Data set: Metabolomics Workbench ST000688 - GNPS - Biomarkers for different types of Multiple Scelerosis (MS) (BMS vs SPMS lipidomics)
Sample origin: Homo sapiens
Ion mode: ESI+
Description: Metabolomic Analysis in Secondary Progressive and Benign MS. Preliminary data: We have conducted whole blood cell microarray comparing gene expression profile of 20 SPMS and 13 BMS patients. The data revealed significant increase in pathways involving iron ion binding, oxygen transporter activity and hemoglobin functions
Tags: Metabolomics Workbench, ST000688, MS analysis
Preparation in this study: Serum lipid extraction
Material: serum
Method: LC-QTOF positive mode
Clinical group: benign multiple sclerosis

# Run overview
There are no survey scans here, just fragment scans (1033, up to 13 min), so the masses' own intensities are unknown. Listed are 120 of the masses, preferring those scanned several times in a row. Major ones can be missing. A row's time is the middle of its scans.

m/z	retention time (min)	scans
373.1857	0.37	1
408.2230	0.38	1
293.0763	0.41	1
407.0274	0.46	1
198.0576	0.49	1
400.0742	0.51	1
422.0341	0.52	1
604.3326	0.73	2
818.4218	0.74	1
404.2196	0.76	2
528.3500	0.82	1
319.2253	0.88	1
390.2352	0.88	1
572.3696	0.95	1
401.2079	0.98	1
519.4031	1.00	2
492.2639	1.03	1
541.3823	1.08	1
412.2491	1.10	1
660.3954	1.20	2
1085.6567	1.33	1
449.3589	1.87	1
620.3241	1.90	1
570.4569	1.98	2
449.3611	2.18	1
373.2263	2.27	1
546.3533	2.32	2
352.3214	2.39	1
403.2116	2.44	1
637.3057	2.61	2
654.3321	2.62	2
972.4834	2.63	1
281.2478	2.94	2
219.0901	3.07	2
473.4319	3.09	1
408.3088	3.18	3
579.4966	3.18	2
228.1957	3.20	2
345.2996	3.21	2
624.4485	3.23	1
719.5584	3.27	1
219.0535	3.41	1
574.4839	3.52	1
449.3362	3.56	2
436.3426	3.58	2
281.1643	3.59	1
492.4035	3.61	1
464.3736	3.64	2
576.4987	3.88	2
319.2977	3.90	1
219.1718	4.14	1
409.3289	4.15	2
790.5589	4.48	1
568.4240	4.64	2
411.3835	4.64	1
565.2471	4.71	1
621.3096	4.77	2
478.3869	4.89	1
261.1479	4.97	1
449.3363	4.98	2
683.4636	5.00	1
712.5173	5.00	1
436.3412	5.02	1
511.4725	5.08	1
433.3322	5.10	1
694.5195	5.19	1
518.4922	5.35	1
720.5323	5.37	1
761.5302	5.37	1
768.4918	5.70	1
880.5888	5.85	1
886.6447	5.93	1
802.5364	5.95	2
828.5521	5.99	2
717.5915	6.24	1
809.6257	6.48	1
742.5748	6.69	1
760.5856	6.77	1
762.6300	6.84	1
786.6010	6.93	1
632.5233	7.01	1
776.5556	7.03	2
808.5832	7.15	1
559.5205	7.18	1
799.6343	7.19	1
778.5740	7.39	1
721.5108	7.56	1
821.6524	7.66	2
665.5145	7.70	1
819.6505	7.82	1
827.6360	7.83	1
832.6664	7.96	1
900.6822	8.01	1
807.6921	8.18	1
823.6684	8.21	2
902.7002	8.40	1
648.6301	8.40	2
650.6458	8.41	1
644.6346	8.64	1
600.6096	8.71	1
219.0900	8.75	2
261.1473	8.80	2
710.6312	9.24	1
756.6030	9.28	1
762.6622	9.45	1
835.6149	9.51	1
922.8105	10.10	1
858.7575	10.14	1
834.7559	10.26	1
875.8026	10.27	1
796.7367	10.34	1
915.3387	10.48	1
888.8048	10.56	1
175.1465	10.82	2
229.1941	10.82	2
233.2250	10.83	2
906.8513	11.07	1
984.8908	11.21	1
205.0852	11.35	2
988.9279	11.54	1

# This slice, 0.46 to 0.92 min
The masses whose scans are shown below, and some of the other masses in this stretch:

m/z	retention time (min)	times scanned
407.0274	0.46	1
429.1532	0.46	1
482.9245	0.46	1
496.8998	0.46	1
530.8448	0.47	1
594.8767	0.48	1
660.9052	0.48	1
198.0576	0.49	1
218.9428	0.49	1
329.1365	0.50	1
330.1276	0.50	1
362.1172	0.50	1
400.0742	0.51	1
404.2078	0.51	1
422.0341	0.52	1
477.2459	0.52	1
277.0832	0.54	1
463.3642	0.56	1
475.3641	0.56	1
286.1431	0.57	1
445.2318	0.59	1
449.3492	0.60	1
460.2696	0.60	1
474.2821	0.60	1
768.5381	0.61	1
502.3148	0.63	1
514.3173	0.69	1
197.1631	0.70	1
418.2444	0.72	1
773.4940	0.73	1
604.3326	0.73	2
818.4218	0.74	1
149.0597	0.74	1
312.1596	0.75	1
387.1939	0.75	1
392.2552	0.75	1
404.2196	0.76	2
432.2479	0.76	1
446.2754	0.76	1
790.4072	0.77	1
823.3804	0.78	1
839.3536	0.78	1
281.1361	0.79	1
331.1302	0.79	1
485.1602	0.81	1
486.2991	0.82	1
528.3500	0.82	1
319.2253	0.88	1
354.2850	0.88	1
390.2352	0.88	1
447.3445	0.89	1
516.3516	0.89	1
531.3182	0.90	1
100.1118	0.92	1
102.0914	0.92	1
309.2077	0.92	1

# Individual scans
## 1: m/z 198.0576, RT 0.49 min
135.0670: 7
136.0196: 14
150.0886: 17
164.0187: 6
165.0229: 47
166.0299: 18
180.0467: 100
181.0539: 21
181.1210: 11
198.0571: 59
Ion C9H12NO2S+, likely [M+H]+ of C9H11NO2S; structure open.
Peak assignments:
198.0571 = precursor
181.0539 = C9H11NOS+•
180.0467 = C9H10NOS+
165.0229 = C8H7NOS+•

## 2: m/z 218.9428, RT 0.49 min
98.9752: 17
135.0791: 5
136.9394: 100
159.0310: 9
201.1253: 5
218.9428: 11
Reads as inorganic or metal-containing ion.

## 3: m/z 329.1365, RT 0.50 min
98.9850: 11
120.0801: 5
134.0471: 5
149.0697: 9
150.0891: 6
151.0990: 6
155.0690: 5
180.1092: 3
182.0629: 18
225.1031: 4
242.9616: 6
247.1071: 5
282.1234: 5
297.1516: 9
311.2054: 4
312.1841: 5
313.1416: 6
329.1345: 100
Small ions: 120.0801 C8H10N+. Often a marker: 120.0801 (phenylalanine immonium); isomers are possible. Formula: undetermined. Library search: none.

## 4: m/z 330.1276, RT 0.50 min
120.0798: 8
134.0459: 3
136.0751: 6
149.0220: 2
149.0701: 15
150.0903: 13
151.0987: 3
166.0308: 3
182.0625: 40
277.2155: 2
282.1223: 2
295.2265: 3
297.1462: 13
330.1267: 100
[M+H]+, C17H19N3O2S, COc1ccc2[nH]c(SCc3ncc(C)c(OC)c3C)nc2c1, Ufiprazole [level 2]. Class: Organoheterocyclic compounds / Benzimidazoles.
Peak assignments:
330.1267 = precursor
297.1462 = C17H19N3O2+•
282.1223 = C16H16N3O2+
182.0625 = C9H12NOS+ (*SCc1ncc(C)c(OC)c1C)
166.0308 = C8H8NOS+
150.0903 = C9H12NO+ (*Cc1ncc(C)c(OC)c1C)
149.0701 = C8H9N2O+ (*c1nc2cc(OC)ccc2[nH]1)
136.0751 = C8H10NO+ (*c1ncc(C)c(OC)c1C)
120.0798 = C8H10N+

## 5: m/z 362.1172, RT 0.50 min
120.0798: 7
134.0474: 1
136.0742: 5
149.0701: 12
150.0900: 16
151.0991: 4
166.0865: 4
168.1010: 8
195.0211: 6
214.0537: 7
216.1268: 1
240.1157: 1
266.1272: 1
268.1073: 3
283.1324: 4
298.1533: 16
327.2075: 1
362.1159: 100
C17H19N3O4S, seen as [M+H]+; assigned to Omeprazole sulfone, COc1ccc2nc(S(=O)(=O)Cc3ncc(C)c(OC)c3C)[nH]c2c1.
Chance of each structure for C17H19N3O4S [M+H]+:
Omeprazole sulfone, COc1ccc2nc(S(=O)(=O)Cc3ncc(C)c(OC)c3C)[nH]c2c1: 0.93
other: 0.07
Peak assignments:
362.1159 = precursor
298.1533 = C17H20N3O2+
283.1324 = C16H17N3O2+•
268.1073 = C15H14N3O2+
266.1272 = C16H16N3O+
214.0537 = C9H12NO3S+ (*S(=O)(=O)Cc1ncc(C)c(OC)c1C)
168.1010 = C9H14NO2+
166.0865 = C9H12NO2+
151.0991 = C9H13NO+•
150.0900 = C9H12NO+ (*Cc1ncc(C)c(OC)c1C)
149.0701 = C8H9N2O+ (*c1nc2ccc(OC)cc2[nH]1)
136.0742 = C8H10NO+ (*c1ncc(C)c(OC)c1C)
120.0798 = C8H10N+

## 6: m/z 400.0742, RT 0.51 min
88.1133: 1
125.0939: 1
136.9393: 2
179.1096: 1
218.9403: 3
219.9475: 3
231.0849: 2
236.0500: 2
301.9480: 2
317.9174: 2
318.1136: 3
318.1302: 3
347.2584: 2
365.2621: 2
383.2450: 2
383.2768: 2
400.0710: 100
Appears at about the same time as scan 5, and the two masses fit one molecule, C17H19N3O4S, as [M+H]+ there and [M+K]+ here. The ion is then C17H19KN3O4S+.

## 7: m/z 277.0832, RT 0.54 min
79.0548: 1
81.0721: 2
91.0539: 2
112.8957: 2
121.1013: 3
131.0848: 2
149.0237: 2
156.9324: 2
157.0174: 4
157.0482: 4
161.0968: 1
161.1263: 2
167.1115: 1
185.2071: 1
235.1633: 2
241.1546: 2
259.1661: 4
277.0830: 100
Ion formula probably C13H18KO4+. Another ion of the same compound would help confirm this.

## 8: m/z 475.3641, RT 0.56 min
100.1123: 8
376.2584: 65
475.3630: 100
Small ions: 100.1123 C6H14N+. Formula candidates: C27H47N4O3+, score 0.16. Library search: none.

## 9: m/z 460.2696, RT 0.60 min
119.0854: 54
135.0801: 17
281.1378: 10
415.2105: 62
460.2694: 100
Ion formula probably C26H38NO6+.
Peak assignments:
460.2694 = precursor
415.2105 = C24H31O6+
281.1378 = C15H21O5+
135.0801 = C9H11O+
119.0854 = C9H11+

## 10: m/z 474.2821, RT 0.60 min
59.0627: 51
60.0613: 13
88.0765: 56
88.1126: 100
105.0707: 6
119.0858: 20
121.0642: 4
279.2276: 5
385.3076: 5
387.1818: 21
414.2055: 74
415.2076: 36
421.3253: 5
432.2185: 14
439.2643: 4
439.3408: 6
Small ions: 119.0858 C9H11+, 105.0707 C8H9+, 88.1126 C5H14N+, 88.0765 C4H10NO+. Formula candidates: C27H40NO6+, score 0.10. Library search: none.

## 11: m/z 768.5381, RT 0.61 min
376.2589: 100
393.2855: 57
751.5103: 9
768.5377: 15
Tentatively CC(C)(C)C(=O)Nc1cc(NC(=O)C(C)(C)C)cc(NC(=O)C(C)(C)C)c1 (C21H33N3O3, [2M+NH4]+). Another ion of the same compound would help confirm this.
Peak assignments:
768.5377 = precursor
751.5103 = C42H67N6O6+
393.2855 = C21H37N4O3+
376.2589 = C21H34N3O3+

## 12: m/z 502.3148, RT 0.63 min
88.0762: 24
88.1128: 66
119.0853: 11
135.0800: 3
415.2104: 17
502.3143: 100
Small ions: 119.0853 C9H11+, 88.1128 C5H14N+, 88.0762 C4H10NO+. Formula candidates: C22H49NO9P+, score 0.30; C29H44NO6+, score 0.24. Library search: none.

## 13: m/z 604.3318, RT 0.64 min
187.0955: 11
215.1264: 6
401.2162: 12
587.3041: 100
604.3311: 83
Precursor loses NH3 to 587.3041. Formula candidates: C29H50NO12+, score 0.58. Top candidate: [M+NH4]+ of C29H46O12. Under C29H50NO12+: assigned product ions: 587.3041 C29H47O12+, 401.2162 C20H33O8+, 215.1264 C11H19O4+, 187.0955 C9H15O4+. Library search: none.

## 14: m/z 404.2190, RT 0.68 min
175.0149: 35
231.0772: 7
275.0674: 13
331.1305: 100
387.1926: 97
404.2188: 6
Reads as metal adduct ion.

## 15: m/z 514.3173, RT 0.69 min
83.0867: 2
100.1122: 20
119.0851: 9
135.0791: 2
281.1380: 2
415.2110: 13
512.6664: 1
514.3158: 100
Small ions: 119.0851 C9H11+, 100.1122 C6H14N+. Formula candidates: C30H44NO6+, score 0.40. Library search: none.

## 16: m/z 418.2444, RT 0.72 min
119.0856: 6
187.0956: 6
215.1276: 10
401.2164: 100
Ion C20H36NO8+, likely [M+NH4]+ of C20H32O8; structure open.
Peak assignments:
401.2164 = C20H33O8+
215.1276 = C11H19O4+
187.0956 = C9H15O4+
119.0856 = C9H11+

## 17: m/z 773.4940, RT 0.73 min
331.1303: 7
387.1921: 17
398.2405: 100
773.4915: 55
Ion formula probably C42H66N6NaO6+. Another ion of the same compound would help confirm this.

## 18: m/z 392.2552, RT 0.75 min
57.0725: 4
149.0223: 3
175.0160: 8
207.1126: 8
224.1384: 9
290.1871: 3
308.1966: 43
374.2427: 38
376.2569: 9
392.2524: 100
Ion C21H34N3O4+, likely [M+H]+ of C21H33N3O4; structure open. Likely class: Benzene and substituted derivatives.
Chance of each structure for C21H33N3O4 [M+H]+:
CC(C)(C)C(=O)Nc1cc(NC(=O)C(C)(C)C)c(O)c(NC(=O)C(C)(C)C)c1 (in silico): 0.12
other: 0.88
Peak assignments:
392.2524 = precursor
374.2427 = C21H32N3O3+
308.1966 = C16H26N3O3+
224.1384 = C11H18N3O2+
207.1126 = C11H15N2O2+
149.0223 = C8H5O3+

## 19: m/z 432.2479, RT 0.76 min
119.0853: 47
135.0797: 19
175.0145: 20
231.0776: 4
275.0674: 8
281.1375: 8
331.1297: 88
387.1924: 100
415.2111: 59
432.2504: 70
Small ions: 119.0853 C9H11+. Formula candidates: C23H34N3O5+, score 0.08. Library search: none.

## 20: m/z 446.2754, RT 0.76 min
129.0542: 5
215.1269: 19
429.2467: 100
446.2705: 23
Tentatively CC1(C)COC(=O)CCCCC(=O)OCC(C)(C)COC(=O)CCCCC(=O)OC1 (C22H36O8, [M+NH4]+).
Chance of each structure for C22H36O8 [M+NH4]+:
CC1(C)COC(=O)CCCCC(=O)OCC(C)(C)COC(=O)CCCCC(=O)OC1: 0.68
other: 0.32
Peak assignments:
446.2705 = precursor
429.2467 = C22H37O8+
215.1269 = C11H19O4+
129.0542 = C6H9O3+

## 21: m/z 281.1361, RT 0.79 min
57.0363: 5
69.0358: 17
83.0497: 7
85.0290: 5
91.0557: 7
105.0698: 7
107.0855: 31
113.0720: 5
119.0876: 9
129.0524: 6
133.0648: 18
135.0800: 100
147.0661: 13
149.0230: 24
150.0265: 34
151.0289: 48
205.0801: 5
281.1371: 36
Ion C15H21O5+, likely [M+H]+ of C15H20O5; structure open.
Peak assignments:
281.1371 = precursor
149.0230 = C8H5O3+
147.0661 = C6H11O4+
135.0800 = C9H11O+
133.0648 = C9H9O+
107.0855 = C8H11+
105.0698 = C8H9+
85.0290 = C4H5O2+
83.0497 = C5H7O+

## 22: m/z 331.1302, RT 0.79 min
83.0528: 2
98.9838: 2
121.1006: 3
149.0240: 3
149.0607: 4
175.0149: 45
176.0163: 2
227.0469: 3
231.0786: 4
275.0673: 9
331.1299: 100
Ion formula probably C15H24O6P+.
Chance of each structure for C15H23O6P [M+H]+:
CCCCOP(=O)(OCC1(CO)COC1)Oc1ccccc1 (in silico): 0.15
other: 0.85
Peak assignments:
331.1299 = precursor
275.0673 = C11H16O6P+
231.0786 = C10H16O4P+
227.0469 = C10H12O4P+
175.0149 = C6H8O4P+
149.0240 = C8H5O3+
121.1006 = C9H13+
98.9838 = H4O4P+

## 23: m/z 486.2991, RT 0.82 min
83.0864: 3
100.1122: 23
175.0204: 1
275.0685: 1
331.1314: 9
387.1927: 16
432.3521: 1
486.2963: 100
Small ions: 100.1122 C6H14N+, 83.0864 C6H11+. Formula candidates: C32H40NO3+, score 0.21. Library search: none.

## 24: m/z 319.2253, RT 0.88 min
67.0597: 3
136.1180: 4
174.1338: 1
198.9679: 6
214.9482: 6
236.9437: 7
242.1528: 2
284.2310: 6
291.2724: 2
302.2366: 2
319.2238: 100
Composition C18H32NaO3+; not identified further. Another ion of the same compound would help confirm this.

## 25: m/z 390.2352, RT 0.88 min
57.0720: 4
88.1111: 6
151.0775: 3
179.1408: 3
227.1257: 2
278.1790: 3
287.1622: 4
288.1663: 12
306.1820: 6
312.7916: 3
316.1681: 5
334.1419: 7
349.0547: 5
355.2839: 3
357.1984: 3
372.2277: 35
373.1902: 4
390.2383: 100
Small ions: 88.1111 C5H14N+. Formula candidates: C19H33N3NaO4+, score 0.09. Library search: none.

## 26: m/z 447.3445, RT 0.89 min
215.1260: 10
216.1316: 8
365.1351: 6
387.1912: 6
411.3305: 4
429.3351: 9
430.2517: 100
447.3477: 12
Ion formula probably C28H47O4+. This scan alone may not settle the call. Much of the strong signal is not assigned to this ion.

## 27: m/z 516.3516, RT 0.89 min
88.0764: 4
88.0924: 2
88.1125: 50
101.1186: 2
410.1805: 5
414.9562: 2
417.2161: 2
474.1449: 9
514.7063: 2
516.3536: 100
Small ions: 88.1125 C5H14N+, 88.0764 C4H10NO+. Formula candidates: C27H50NO8+, score 0.10. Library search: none.

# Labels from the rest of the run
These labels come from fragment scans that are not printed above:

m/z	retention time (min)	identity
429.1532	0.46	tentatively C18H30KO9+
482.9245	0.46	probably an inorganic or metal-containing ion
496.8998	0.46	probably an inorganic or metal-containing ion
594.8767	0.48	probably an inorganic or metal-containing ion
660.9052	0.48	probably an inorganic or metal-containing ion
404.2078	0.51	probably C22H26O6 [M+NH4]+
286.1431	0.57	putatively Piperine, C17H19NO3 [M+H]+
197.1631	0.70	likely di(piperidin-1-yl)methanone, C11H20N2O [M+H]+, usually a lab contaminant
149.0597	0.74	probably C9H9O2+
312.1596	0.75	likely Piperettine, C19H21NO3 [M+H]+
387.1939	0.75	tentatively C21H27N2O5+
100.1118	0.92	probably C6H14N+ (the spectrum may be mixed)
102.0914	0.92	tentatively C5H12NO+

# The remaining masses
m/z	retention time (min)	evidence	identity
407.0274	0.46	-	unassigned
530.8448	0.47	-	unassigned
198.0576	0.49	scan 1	probably C9H11NO2S [M+H]+
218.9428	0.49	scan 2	probably an inorganic or metal-containing ion
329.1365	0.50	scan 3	unassigned
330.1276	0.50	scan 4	putatively Ufiprazole, C17H19N3O2S [M+H]+
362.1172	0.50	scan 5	Omeprazole sulfone, C17H19N3O4S [M+H]+
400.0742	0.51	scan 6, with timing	probably [M+K]+ of the molecule that gives 362.1172 (Omeprazole sulfone)
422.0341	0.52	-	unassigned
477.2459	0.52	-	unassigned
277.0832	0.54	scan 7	tentatively C13H18KO4+
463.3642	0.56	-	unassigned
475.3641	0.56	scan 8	unassigned
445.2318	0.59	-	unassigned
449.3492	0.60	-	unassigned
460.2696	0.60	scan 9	tentatively C26H38NO6+
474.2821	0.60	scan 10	unassigned
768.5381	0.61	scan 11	tentatively CC(C)(C)C(=O)Nc1cc(NC(=O)C(C)(C)C)cc(NC(=O)C(C)(C)C)c1, C21H33N3O3 [2M+NH4]+, usually a lab contaminant
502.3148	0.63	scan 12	unassigned
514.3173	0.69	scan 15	unassigned
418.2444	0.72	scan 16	probably C20H32O8 [M+NH4]+
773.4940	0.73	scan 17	tentatively C42H66N6NaO6+
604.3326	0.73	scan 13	unassigned
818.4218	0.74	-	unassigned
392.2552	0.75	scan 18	probably C21H33N3O4 [M+H]+
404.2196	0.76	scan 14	probably a metal adduct ion
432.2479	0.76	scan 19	unassigned
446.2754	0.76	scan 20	tentatively CC1(C)COC(=O)CCCCC(=O)OCC(C)(C)COC(=O)CCCCC(=O)OC1, C22H36O8 [M+NH4]+, usually a lab contaminant
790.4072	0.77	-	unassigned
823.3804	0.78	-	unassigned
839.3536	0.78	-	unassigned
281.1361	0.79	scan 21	probably C15H20O5 [M+H]+
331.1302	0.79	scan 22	tentatively C15H24O6P+
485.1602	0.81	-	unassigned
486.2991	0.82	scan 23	unassigned
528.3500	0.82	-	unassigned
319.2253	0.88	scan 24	probably C18H32NaO3+
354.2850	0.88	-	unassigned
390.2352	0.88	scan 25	unassigned
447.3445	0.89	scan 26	tentatively C28H47O4+ (the spectrum may be mixed)
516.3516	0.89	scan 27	unassigned
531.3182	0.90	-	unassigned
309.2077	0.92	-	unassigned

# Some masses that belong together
- At 0.50 min, 2 masses probably come from one molecule, Omeprazole sulfone (C17H19N3O4S): 362.1172 [M+H]+ and 400.0742 [M+K]+.